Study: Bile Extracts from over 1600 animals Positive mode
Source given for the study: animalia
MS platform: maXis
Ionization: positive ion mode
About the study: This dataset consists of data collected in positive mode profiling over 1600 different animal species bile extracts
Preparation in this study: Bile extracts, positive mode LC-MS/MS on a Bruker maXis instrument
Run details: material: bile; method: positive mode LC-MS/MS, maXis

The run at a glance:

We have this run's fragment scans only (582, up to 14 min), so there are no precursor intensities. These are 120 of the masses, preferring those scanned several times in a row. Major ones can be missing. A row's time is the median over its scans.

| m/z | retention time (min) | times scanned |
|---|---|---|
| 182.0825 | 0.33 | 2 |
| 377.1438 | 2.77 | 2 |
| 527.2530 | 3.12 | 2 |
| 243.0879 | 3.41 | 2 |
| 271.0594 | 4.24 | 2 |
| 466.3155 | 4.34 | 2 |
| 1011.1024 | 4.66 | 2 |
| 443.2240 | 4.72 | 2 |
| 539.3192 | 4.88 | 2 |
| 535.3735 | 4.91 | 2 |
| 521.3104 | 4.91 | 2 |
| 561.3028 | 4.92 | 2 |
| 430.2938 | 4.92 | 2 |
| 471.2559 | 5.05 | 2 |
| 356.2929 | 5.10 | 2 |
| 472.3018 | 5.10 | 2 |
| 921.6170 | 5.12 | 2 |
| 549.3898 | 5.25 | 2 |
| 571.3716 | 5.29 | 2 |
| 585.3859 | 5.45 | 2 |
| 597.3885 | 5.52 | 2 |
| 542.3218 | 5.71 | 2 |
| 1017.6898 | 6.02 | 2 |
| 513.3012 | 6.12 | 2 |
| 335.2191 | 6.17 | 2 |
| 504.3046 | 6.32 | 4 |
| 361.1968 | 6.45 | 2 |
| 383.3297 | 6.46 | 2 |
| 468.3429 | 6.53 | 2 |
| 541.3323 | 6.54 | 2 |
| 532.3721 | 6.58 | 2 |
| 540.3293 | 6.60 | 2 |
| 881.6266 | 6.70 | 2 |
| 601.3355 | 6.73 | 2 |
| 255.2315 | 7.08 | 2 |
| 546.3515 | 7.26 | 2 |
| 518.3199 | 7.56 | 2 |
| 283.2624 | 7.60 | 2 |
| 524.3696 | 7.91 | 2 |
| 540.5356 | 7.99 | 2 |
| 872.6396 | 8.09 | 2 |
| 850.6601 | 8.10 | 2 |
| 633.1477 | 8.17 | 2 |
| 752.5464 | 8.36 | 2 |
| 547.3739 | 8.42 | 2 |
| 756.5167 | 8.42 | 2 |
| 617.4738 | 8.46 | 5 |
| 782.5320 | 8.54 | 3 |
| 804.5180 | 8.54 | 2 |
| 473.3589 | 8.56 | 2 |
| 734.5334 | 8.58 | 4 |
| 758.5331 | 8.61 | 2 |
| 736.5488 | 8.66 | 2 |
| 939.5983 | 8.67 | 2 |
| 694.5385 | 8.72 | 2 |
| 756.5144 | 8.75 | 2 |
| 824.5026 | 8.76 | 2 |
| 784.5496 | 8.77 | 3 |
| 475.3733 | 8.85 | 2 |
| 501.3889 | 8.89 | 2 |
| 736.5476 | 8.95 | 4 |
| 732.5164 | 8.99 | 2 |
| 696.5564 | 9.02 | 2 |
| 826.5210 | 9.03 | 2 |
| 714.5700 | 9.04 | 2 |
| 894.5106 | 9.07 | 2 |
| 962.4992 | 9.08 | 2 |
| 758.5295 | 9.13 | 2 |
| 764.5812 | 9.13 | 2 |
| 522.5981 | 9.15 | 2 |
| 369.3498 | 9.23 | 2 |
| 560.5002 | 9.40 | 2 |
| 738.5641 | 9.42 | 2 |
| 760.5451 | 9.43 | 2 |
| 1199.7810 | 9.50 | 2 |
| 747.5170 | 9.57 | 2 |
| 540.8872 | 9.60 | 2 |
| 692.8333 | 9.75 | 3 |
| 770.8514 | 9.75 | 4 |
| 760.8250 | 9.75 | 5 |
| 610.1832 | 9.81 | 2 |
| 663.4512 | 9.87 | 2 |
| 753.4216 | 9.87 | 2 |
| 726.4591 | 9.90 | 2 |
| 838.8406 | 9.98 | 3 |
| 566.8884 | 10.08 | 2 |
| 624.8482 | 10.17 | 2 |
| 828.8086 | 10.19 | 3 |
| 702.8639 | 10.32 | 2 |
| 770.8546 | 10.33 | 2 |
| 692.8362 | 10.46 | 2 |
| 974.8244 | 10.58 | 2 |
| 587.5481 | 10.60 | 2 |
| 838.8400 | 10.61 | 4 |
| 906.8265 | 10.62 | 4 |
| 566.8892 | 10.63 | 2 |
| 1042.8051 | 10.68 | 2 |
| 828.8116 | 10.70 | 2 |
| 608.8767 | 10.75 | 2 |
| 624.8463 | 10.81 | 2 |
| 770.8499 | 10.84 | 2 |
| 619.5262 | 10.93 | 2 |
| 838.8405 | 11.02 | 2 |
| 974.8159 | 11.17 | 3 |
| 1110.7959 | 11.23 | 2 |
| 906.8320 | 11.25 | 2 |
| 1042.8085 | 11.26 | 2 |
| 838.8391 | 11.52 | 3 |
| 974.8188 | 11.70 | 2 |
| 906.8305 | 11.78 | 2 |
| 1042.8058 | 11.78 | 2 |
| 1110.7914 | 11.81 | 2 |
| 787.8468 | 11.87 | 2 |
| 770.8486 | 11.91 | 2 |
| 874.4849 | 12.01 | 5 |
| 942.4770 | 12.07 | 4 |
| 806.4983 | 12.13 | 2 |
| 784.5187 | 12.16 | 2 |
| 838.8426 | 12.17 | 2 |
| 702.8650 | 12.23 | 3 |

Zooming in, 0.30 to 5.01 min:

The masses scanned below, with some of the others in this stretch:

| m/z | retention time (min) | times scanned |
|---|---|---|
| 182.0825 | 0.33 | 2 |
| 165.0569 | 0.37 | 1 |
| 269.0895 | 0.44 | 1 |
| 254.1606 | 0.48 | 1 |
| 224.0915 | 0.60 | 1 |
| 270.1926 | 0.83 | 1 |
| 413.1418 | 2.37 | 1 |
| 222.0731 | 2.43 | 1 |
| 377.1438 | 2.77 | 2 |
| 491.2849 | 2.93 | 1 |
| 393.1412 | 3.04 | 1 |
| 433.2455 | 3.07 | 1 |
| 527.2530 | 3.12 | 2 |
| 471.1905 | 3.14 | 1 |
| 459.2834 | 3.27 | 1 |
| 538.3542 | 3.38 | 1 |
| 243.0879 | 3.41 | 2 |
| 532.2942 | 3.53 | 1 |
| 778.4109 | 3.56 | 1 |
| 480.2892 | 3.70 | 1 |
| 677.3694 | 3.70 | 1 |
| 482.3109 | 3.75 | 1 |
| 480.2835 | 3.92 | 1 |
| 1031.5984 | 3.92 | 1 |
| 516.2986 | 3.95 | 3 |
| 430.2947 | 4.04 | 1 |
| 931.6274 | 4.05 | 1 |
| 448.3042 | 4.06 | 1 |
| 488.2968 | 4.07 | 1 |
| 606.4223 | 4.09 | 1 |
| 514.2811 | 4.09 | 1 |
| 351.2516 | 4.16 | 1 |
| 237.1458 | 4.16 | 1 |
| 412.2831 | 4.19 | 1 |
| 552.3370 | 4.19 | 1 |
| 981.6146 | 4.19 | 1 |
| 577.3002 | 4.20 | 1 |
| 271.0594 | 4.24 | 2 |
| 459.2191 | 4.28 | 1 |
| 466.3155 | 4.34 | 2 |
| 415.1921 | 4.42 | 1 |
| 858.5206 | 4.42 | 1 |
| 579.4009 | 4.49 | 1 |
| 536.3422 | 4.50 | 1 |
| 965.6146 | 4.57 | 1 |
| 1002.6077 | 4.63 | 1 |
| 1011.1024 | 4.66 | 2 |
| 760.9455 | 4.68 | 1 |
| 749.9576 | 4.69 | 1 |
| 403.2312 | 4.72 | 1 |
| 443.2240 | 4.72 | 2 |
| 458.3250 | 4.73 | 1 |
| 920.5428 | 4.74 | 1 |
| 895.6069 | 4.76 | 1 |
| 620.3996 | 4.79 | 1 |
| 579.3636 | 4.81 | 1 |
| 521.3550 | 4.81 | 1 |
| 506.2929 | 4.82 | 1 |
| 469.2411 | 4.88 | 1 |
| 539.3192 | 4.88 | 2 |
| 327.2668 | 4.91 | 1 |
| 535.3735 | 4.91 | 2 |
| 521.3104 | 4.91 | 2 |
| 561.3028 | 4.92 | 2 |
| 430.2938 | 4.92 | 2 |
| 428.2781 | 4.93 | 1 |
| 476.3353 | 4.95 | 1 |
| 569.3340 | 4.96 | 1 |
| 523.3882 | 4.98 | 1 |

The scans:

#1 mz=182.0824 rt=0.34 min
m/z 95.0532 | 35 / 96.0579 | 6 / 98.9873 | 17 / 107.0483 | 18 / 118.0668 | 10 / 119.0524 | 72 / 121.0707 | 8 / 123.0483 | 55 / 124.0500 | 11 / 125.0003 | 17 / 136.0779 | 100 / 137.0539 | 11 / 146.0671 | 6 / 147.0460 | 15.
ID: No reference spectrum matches. No formula scored well. Neutral losses: H2O + NH3 to 147.0460, CH2O2 to 136.0779. Small ions: 118.0668 C8H8N+.

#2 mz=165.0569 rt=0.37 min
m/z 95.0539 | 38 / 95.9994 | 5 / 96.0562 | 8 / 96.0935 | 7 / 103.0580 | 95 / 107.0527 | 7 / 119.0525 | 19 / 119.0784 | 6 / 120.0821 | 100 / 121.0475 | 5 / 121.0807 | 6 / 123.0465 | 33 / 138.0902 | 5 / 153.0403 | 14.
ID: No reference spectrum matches. No formula scored well. Neutral losses: C2H2O to 123.0465, CH2O2 to 119.0525.

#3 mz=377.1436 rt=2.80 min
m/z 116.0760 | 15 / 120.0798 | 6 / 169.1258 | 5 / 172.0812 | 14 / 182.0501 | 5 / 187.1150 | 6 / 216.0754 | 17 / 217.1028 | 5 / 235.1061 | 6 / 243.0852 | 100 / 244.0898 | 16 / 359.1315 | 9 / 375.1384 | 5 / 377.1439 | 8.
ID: Tentatively Riboflavin, Cc1cc2nc3c(=O)[nH]c(=O)nc-3n(CC(O)C(O)C(O)CO)c2cc1C (C17H20N4O6, [M+H]+). (p = 0.58). Class: Pteridines and derivatives.
Structure candidates for C17H20N4O6 [M+H]+, most likely first: Riboflavin, Cc1cc2nc3c(=O)[nH]c(=O)nc-3n(CC(O)C(O)C(O)CO)c2cc1C: 0.58; Cc1ccc2c(nc3c(=O)[nH]c(=O)nc-3n2CC(O)C(O)C(O)CO)c1C: 0.09; something else: 0.33
Fragment ions: 243.0852 = C9H13N3O5+•; 216.0754 = C8H12N2O5+•

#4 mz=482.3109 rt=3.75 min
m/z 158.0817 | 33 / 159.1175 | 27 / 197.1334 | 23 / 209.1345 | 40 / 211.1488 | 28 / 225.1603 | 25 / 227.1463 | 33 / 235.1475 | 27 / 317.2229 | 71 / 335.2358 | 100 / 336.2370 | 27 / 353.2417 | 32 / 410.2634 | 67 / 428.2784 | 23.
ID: Likely formula C26H43NO7 ([M+H]+, ion C26H44NO7+). (p = 0.95). Class: Steroids and steroid derivatives.
Structure candidates for C26H43NO7 [M+H]+, most likely first: CC(CCC(=O)NCC(=O)O)C1CCC2C3C(O)CC4C(O)C(O)CCC4(C)C3CC(O)C12C: 0.06; CC(CCC(=O)NCC(=O)O)C1CCC2C3C(O)C(O)C4CC(O)CCC4(C)C3CC(O)C12C (in silico): 0.05; CC(CCC(=O)NCC(=O)O)C1CCC2C3C(O)CC4CC(O)CC(O)C4(C)C3CC(O)C12C (in silico): 0.03; something else: 0.86
Fragment ions: 428.2784 = C23H40O7+•; 211.1488 = C16H19+; 209.1345 = C16H17+; 197.1334 = C15H17+; 159.1175 = C12H15+; 158.0817 = C7H12NO3+

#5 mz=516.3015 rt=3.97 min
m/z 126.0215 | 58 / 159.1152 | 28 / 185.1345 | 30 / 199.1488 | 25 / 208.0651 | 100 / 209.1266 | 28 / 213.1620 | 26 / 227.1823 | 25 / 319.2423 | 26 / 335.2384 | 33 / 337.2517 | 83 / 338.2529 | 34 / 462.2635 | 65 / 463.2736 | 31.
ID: [M+H]+ of C26H45NO7S; a weak lead is Taurocholic acid, CC(CCC(=O)NCCS(=O)(=O)O)C1CCC2C3C(O)CC4CC(O)CCC4(C)C3CC(O)C12C or something close to it. (p = 0.56). Class: Steroids and steroid derivatives.
Fragment ions: 463.2736 = C23H43O7S+ loss of C3H3N; 337.2517 = C24H33O+; 335.2384 = C24H31O+; 319.2423 = C24H31+; 208.0651 = C7H14NO4S+; 199.1488 = C15H19+; 185.1345 = C14H17+; 126.0215 = C2H8NO3S+

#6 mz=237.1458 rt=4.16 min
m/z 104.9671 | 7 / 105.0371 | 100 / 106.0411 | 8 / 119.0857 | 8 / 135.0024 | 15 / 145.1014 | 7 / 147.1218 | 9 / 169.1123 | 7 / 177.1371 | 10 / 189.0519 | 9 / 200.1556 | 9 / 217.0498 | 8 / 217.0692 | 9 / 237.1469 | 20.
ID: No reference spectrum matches. No formula scored well.

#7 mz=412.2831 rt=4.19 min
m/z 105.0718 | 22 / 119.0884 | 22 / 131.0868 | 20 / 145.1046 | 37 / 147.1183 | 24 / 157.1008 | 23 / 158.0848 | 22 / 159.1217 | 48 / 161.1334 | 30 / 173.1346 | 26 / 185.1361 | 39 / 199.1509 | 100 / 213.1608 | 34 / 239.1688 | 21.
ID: The ion is C26H38NO3+. Possibly formed in the source. Some main peaks are unassigned, so the spectrum may be mixed.

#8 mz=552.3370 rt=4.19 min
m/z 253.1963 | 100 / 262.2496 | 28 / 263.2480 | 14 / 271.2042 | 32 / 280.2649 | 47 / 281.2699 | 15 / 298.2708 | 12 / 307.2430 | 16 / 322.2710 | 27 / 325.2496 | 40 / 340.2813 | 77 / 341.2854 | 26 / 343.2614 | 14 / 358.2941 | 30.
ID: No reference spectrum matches. No formula scored well.

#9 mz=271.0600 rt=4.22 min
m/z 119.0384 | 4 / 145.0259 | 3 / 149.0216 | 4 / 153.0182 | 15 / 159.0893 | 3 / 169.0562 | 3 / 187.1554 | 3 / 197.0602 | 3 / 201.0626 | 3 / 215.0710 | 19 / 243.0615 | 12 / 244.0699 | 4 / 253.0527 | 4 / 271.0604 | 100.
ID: The ion is C15H11O5+.

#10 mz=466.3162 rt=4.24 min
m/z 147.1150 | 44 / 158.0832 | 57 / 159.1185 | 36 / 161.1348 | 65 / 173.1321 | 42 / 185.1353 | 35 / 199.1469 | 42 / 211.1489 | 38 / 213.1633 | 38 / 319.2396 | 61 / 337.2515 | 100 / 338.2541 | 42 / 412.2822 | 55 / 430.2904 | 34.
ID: The ion is C26H44NO6+.

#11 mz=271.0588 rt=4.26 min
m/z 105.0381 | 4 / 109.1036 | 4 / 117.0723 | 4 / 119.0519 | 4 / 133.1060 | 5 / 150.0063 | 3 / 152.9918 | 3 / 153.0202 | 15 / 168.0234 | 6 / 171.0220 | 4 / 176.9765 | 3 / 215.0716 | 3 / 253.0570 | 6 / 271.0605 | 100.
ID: Tentative composition C15H11O5+.

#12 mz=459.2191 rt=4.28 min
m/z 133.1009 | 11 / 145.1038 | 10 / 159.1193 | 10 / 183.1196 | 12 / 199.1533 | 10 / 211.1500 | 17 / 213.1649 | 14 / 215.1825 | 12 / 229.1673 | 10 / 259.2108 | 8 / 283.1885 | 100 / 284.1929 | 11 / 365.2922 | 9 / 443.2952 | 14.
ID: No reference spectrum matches. No formula scored well. Neutral losses: C6H8O6 to 283.1885.

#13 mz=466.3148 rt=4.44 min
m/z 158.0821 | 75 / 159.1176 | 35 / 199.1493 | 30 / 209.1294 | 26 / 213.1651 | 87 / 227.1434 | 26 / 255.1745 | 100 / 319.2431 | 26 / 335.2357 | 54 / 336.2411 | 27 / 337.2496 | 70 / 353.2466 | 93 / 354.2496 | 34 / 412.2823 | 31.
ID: Likely glycocholic acid, CC(CCC(=O)NCC(=O)O)C1CCC2C3C(O)CC4CC(O)CCC4(C)C3CC(O)C12C or a close isomer (C26H43NO6, [M+H]+). (p = 0.79). Class: Steroids and steroid derivatives.
Structure candidates for C26H43NO6 [M+H]+, most likely first: glycocholic acid, CC(CCC(=O)NCC(=O)O)C1CCC2C3C(O)CC4CC(O)CCC4(C)C3CC(O)C12C: 0.22; CC(CCC(=O)NCC(=O)O)C1CCC2C3(O)CCC4CC(O)CCC4(C)C3CC(O)C12C: 0.20; CC(CCC(=O)NCC(=O)O)C1CCC2C3C(O)CC4CC(O)CCC4(C)C3CC(C)C12O: 0.03; something else: 0.55
Fragment ions: 412.2823 = C23H40O6+•; 336.2411 = C16H34NO6+; 319.2431 = C24H31+; 255.1745 = C18H23O+; 227.1434 = C16H19O+; 213.1651 = C16H21+; 199.1493 = C15H19+; 159.1176 = C12H15+; 158.0821 = C7H12NO3+

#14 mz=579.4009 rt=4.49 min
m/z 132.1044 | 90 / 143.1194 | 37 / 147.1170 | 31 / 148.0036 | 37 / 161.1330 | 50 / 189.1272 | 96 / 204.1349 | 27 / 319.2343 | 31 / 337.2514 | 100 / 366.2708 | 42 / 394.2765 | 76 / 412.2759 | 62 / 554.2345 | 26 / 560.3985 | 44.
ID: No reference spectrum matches. No formula scored well. Small ions: 161.1330 C12H17+, 143.1194 C7H15N2O+.

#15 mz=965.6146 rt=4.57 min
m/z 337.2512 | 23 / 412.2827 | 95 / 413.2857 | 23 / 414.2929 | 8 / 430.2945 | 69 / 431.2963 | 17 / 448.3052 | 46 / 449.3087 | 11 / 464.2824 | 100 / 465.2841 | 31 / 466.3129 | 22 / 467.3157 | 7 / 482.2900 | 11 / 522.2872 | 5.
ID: Likely formula C27H46O5S ([2M+H]+, ion C54H93O10S2+). Another ion of the same compound would help confirm this. (p = 0.75)

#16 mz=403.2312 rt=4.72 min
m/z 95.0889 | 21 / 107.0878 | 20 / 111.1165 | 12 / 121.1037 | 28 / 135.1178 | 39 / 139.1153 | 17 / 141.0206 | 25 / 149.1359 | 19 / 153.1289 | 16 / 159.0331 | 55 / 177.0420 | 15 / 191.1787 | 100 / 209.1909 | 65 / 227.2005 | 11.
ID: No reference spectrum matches. No formula scored well. Neutral losses: C6H8O6 to 227.2005. Small ions: 153.1289 C10H17O+, 135.1178 C10H15+, 111.1165 C8H15+.

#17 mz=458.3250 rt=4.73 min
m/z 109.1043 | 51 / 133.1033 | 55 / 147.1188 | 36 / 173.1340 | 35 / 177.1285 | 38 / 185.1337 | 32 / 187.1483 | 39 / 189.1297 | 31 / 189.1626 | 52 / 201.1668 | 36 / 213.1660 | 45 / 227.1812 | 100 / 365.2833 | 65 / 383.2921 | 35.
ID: The ion is C28H44NO4+. (p = 0.98).
Structure candidates for C28H47NO6 [M+H-2H2O]+, most likely first: CCC1C(O)C2C3CCC(C(C)CCC(=O)NCC(=O)O)C3(C)CC(O)C2C2(C)CCC(O)CC12: 0.25; something else: 0.75
Fragment ions: 365.2833 = C26H37O+ loss of C2H7NO3; 227.1812 = C17H23+; 213.1660 = C16H21+; 189.1297 = C13H17O+; 187.1483 = C14H19+; 185.1337 = C14H17+; 177.1285 = C12H17O+; 173.1340 = C13H17+; 147.1188 = C11H15+

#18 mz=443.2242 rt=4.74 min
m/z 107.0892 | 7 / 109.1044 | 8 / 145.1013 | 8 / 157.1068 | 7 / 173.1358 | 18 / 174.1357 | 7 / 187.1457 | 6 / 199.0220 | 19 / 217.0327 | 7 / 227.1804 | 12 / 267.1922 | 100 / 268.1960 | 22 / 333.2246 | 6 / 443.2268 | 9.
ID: Tentative composition C20H36NaO9+.

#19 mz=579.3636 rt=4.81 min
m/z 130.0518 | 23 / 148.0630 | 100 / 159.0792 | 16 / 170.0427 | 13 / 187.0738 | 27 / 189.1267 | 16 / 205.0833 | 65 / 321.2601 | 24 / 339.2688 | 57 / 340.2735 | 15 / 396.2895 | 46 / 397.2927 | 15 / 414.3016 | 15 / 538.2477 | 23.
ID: Likely formula C31H50N2O8 ([M+H]+, ion C31H51N2O8+). (p = 0.76). Class: Steroids and steroid derivatives.
Structure candidates for C31H50N2O8 [M+H]+, most likely first: CC(CCC(=O)NCC(=O)NC(CCC(=O)O)C(=O)O)C1CCC2C3CCC4CC(O)CCC4(C)C3CC(O)C12C (in silico): 0.12; CC(CCC(=O)NCC(=O)NC(CCC(=O)O)C(=O)O)C1CCC2C3C(O)CC4CC(O)CCC4(C)C3CCC12C (in silico): 0.04; something else: 0.84
Fragment ions: 414.3016 = C26H40NO3+; 339.2688 = C24H35O+; 321.2601 = C24H33+; 205.0833 = C7H13N2O5+; 187.0738 = C7H11N2O4+; 148.0630 = C8H8N2O+•; 130.0518 = C5H8NO3+

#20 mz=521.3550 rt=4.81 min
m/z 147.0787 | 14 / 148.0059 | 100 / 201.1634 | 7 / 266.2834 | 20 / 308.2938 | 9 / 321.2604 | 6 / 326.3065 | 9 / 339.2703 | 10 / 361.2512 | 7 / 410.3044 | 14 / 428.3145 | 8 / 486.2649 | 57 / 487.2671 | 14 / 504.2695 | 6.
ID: Tentative composition C29H49N2O6+. This scan alone may not settle the call. Some main peaks are unassigned, so the spectrum may be mixed.

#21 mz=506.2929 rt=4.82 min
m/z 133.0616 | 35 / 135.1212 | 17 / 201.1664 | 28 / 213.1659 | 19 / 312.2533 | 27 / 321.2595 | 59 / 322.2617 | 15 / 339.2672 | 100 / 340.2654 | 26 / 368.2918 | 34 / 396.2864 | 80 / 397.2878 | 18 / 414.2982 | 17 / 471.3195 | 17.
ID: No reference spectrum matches. No formula scored well.

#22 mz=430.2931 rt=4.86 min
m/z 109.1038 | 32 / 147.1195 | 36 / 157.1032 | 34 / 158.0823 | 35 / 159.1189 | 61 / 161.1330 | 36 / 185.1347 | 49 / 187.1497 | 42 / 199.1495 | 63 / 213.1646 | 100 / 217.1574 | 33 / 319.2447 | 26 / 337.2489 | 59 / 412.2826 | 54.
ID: The ion is C26H40NO4+. (p = 1.00). Class: Steroids and steroid derivatives.
Fragment ions: 319.2447 = C24H31+; 213.1646 = C16H21+; 199.1495 = C15H19+; 187.1497 = C14H19+; 185.1347 = C14H17+; 161.1330 = C12H17+; 159.1189 = C12H15+; 158.0823 = C7H12NO3+; 157.1032 = C12H13+

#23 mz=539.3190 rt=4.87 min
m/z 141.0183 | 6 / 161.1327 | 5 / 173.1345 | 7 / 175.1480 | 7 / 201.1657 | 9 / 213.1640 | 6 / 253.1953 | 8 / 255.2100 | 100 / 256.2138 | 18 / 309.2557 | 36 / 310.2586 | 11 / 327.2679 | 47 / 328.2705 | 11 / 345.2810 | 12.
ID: The ion is C29H47O9+. Another ion of the same compound would help confirm this.

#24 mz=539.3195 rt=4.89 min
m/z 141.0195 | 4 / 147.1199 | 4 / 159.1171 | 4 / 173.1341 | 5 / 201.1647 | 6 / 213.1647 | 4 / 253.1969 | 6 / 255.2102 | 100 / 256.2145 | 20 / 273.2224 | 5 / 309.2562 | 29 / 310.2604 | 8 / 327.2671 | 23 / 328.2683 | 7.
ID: Tentative composition C29H47O9+. (p = 0.88). Class: Steroids and steroid derivatives.
Fragment ions: 273.2224 = C19H29O+; 255.2102 = C19H27+; 253.1969 = C19H25+; 213.1647 = C16H21+; 201.1647 = C15H21+; 173.1341 = C13H17+; 141.0195 = C6H5O4+

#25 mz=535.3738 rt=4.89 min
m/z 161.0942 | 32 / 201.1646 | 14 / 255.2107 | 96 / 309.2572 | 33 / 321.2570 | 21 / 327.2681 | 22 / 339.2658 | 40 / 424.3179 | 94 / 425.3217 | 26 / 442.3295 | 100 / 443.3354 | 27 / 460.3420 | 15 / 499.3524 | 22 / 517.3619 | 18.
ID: Likely formula C30H50N2O6 ([M+H]+, ion C30H51N2O6+). (p = 0.87). Class: Steroids and steroid derivatives.
Structure candidates for C30H50N2O6 [M+H]+, most likely first: CC(CCC(=O)NCCCC(=O)NCC(=O)O)C1CCC2C3C(O)CC4CC(O)CCC4(C)C3CCC12C (in silico): 0.08; CCC(NC(=O)CCC(C)C1CCC2C3C(O)CC4CC(O)CCC4(C)C3CCC12C)C(=O)NCC(=O)O (in silico): 0.03; something else: 0.89
Fragment ions: 499.3524 = C30H47N2O4+ loss of 2 H2O; 460.3420 = C28H46NO4+ loss of C2H5NO2; 424.3179 = C25H44O5+•; 339.2658 = C19H35N2O3+; 321.2570 = C19H33N2O2+; 255.2107 = C19H27+; 201.1646 = C15H21+; 161.0942 = C6H13N2O3+

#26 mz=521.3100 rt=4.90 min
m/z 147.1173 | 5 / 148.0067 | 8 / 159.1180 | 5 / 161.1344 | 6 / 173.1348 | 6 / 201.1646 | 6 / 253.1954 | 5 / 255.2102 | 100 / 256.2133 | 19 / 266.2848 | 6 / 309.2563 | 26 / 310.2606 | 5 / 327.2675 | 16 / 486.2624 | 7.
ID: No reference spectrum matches. No formula scored well. Small ions: 161.1344 C12H17+, 159.1180 C12H15+.

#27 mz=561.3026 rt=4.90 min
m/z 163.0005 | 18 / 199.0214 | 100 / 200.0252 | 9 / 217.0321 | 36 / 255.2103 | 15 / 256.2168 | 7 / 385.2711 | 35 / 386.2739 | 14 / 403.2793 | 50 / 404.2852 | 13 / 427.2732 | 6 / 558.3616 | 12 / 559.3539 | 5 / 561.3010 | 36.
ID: Likely formula C29H46O9 ([M+Na]+, ion C29H46NaO9+). (p = 0.75).
Fragment ions: 561.3010 = precursor; 427.2732 = C23H39O7+; 385.2711 = C23H38NaO3+; 217.0321 = C6H10NaO7+; 199.0214 = C6H8NaO6+; 163.0005 = C6H4NaO4+

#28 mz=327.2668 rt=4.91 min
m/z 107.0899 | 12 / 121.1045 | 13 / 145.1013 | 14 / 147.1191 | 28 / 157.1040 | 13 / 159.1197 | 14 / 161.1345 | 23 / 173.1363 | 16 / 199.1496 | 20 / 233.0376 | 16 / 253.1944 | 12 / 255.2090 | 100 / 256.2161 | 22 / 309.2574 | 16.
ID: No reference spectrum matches. No formula scored well. Neutral losses: H2O to 309.2574. Small ions: 161.1345 C12H17+.

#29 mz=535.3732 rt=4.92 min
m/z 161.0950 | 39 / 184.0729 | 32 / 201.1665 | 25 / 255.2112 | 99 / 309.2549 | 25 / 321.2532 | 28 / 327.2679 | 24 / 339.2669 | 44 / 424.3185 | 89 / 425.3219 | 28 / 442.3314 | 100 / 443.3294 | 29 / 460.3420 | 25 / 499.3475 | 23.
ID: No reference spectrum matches. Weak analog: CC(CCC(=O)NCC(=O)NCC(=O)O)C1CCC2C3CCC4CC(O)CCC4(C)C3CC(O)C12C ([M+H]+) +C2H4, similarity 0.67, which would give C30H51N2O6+. No formula scored well. Neutral losses: C2H5NO2 to 460.3420.

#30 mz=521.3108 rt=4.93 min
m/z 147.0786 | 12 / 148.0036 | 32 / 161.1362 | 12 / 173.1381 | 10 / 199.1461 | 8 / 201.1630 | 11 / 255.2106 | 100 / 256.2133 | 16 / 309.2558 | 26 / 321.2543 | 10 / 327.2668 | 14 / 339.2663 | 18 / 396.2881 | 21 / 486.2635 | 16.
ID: Tentative composition C29H46NO5S+. The selected precursor is its M+1 isotope peak. (p = 0.52)

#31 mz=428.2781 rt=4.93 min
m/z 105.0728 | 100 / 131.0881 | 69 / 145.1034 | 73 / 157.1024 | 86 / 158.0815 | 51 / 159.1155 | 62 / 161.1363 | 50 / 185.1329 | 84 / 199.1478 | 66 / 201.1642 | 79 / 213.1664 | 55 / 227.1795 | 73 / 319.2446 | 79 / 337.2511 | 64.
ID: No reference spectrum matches. No formula scored well. Small ions: 157.1024 C12H13+.

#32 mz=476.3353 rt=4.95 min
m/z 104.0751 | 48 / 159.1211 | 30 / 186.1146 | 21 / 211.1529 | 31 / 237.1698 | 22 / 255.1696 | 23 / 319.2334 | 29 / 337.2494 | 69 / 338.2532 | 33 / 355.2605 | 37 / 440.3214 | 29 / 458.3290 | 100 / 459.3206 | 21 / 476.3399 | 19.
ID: The ion is C28H46NO5+.

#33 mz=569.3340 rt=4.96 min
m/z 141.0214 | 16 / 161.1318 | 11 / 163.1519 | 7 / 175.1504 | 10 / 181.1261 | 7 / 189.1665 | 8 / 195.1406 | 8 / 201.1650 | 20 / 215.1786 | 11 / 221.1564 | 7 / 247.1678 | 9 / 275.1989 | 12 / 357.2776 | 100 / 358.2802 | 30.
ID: Tentative composition C30H49O10+. This scan alone may not settle the call.

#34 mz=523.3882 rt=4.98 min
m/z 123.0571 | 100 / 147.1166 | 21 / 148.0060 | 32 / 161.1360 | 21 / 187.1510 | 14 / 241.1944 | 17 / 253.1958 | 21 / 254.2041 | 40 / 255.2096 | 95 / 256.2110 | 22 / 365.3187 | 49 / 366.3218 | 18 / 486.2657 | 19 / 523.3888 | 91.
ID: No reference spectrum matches. No formula scored well.

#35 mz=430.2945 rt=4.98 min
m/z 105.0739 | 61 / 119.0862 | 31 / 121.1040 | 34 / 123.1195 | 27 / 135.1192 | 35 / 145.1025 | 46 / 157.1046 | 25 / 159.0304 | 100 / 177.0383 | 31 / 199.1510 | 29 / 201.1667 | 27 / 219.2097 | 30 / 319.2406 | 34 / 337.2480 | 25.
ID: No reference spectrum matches. No formula scored well. Small ions: 145.1025 C11H13+, 119.0862 C9H11+.

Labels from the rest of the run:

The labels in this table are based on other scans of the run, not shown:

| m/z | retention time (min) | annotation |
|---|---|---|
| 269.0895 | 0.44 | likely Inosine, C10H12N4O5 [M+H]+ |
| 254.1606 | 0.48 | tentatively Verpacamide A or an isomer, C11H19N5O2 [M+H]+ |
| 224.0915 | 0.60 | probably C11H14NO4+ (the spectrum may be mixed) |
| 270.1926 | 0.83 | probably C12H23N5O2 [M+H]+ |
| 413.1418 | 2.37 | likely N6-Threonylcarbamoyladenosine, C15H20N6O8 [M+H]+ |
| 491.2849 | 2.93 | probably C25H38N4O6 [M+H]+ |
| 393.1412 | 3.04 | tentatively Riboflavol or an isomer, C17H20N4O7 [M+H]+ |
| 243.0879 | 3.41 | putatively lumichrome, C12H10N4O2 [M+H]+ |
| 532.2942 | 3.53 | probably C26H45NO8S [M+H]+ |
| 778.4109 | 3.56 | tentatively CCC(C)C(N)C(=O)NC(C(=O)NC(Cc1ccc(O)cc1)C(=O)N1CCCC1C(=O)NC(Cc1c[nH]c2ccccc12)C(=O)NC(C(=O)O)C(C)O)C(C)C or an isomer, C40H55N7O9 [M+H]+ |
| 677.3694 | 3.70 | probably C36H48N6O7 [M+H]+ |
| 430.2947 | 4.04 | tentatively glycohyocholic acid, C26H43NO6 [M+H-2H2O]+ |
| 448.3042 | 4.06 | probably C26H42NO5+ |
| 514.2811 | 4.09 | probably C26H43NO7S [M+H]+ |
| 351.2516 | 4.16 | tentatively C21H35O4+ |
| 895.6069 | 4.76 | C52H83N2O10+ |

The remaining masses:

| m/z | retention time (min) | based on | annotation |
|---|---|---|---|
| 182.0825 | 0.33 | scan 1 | unassigned |
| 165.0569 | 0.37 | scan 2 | unassigned |
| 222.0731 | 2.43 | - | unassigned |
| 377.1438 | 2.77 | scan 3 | tentatively Riboflavin, C17H20N4O6 [M+H]+ |
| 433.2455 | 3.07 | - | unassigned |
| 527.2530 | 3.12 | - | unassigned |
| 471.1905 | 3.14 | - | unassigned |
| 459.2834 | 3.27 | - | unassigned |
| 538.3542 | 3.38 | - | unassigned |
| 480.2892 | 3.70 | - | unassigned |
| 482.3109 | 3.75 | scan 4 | probably C26H43NO7 [M+H]+ |
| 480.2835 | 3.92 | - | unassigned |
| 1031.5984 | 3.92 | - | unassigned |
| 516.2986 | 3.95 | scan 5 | tentatively Taurocholic acid or an isomer, C26H45NO7S [M+H]+ |
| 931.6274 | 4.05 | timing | probably [2M+H]+ of the molecule that gives 430.2947 (tentatively glycohyocholic acid) |
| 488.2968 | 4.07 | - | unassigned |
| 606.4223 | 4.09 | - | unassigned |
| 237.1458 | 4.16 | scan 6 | unassigned |
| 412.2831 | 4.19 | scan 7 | probably C26H38NO3+ (the spectrum may be mixed) |
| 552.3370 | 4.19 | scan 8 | unassigned |
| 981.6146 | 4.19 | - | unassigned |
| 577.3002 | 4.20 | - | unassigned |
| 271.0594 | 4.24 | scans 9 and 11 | probably C15H11O5+ |
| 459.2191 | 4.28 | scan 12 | unassigned |
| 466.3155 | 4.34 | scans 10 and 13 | likely glycocholic acid or an isomer, C26H43NO6 [M+H]+ |
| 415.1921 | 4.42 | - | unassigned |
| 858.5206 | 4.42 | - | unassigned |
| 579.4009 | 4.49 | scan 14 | unassigned |
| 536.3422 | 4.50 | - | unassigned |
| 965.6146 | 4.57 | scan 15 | probably C27H46O5S [2M+H]+ |
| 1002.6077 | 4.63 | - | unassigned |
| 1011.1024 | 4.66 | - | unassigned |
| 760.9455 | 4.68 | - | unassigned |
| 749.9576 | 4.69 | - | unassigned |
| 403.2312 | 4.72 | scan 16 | unassigned |
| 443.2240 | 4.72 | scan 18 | tentatively C20H36NaO9+ |
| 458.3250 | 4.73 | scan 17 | C28H44NO4+ |
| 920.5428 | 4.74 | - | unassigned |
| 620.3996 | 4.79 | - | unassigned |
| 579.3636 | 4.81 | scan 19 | probably C31H50N2O8 [M+H]+ |
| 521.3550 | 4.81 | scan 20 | tentatively C29H49N2O6+ (the spectrum may be mixed) |
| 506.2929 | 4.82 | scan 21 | unassigned |
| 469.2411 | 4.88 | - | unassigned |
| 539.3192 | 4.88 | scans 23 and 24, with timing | probably [M+H]+ of the molecule that gives 561.3028 (C29H46O9) |
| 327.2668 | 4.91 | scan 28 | unassigned |
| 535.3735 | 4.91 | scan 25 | probably C30H50N2O6 [M+H]+ |
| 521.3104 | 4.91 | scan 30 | perhaps an isotope peak of C29H46NO5S+ |
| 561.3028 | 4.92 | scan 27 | probably C29H46O9 [M+Na]+ |
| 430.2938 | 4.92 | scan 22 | C26H40NO4+ |
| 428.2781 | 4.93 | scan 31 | unassigned |
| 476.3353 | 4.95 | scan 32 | probably C28H46NO5+ |
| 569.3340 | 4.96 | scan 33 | tentatively C30H49O10+ |
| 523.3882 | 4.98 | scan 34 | unassigned |

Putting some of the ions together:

- At 4.04 min, 2 masses probably come from one molecule, tentatively glycohyocholic acid (C26H43NO6): 430.2947 [M+H-2H2O]+ and 931.6274 [2M+H]+.
- At 4.92 min, 2 masses probably come from one molecule, C29H46O9: 561.3028 [M+Na]+ and 539.3192 [M+H]+.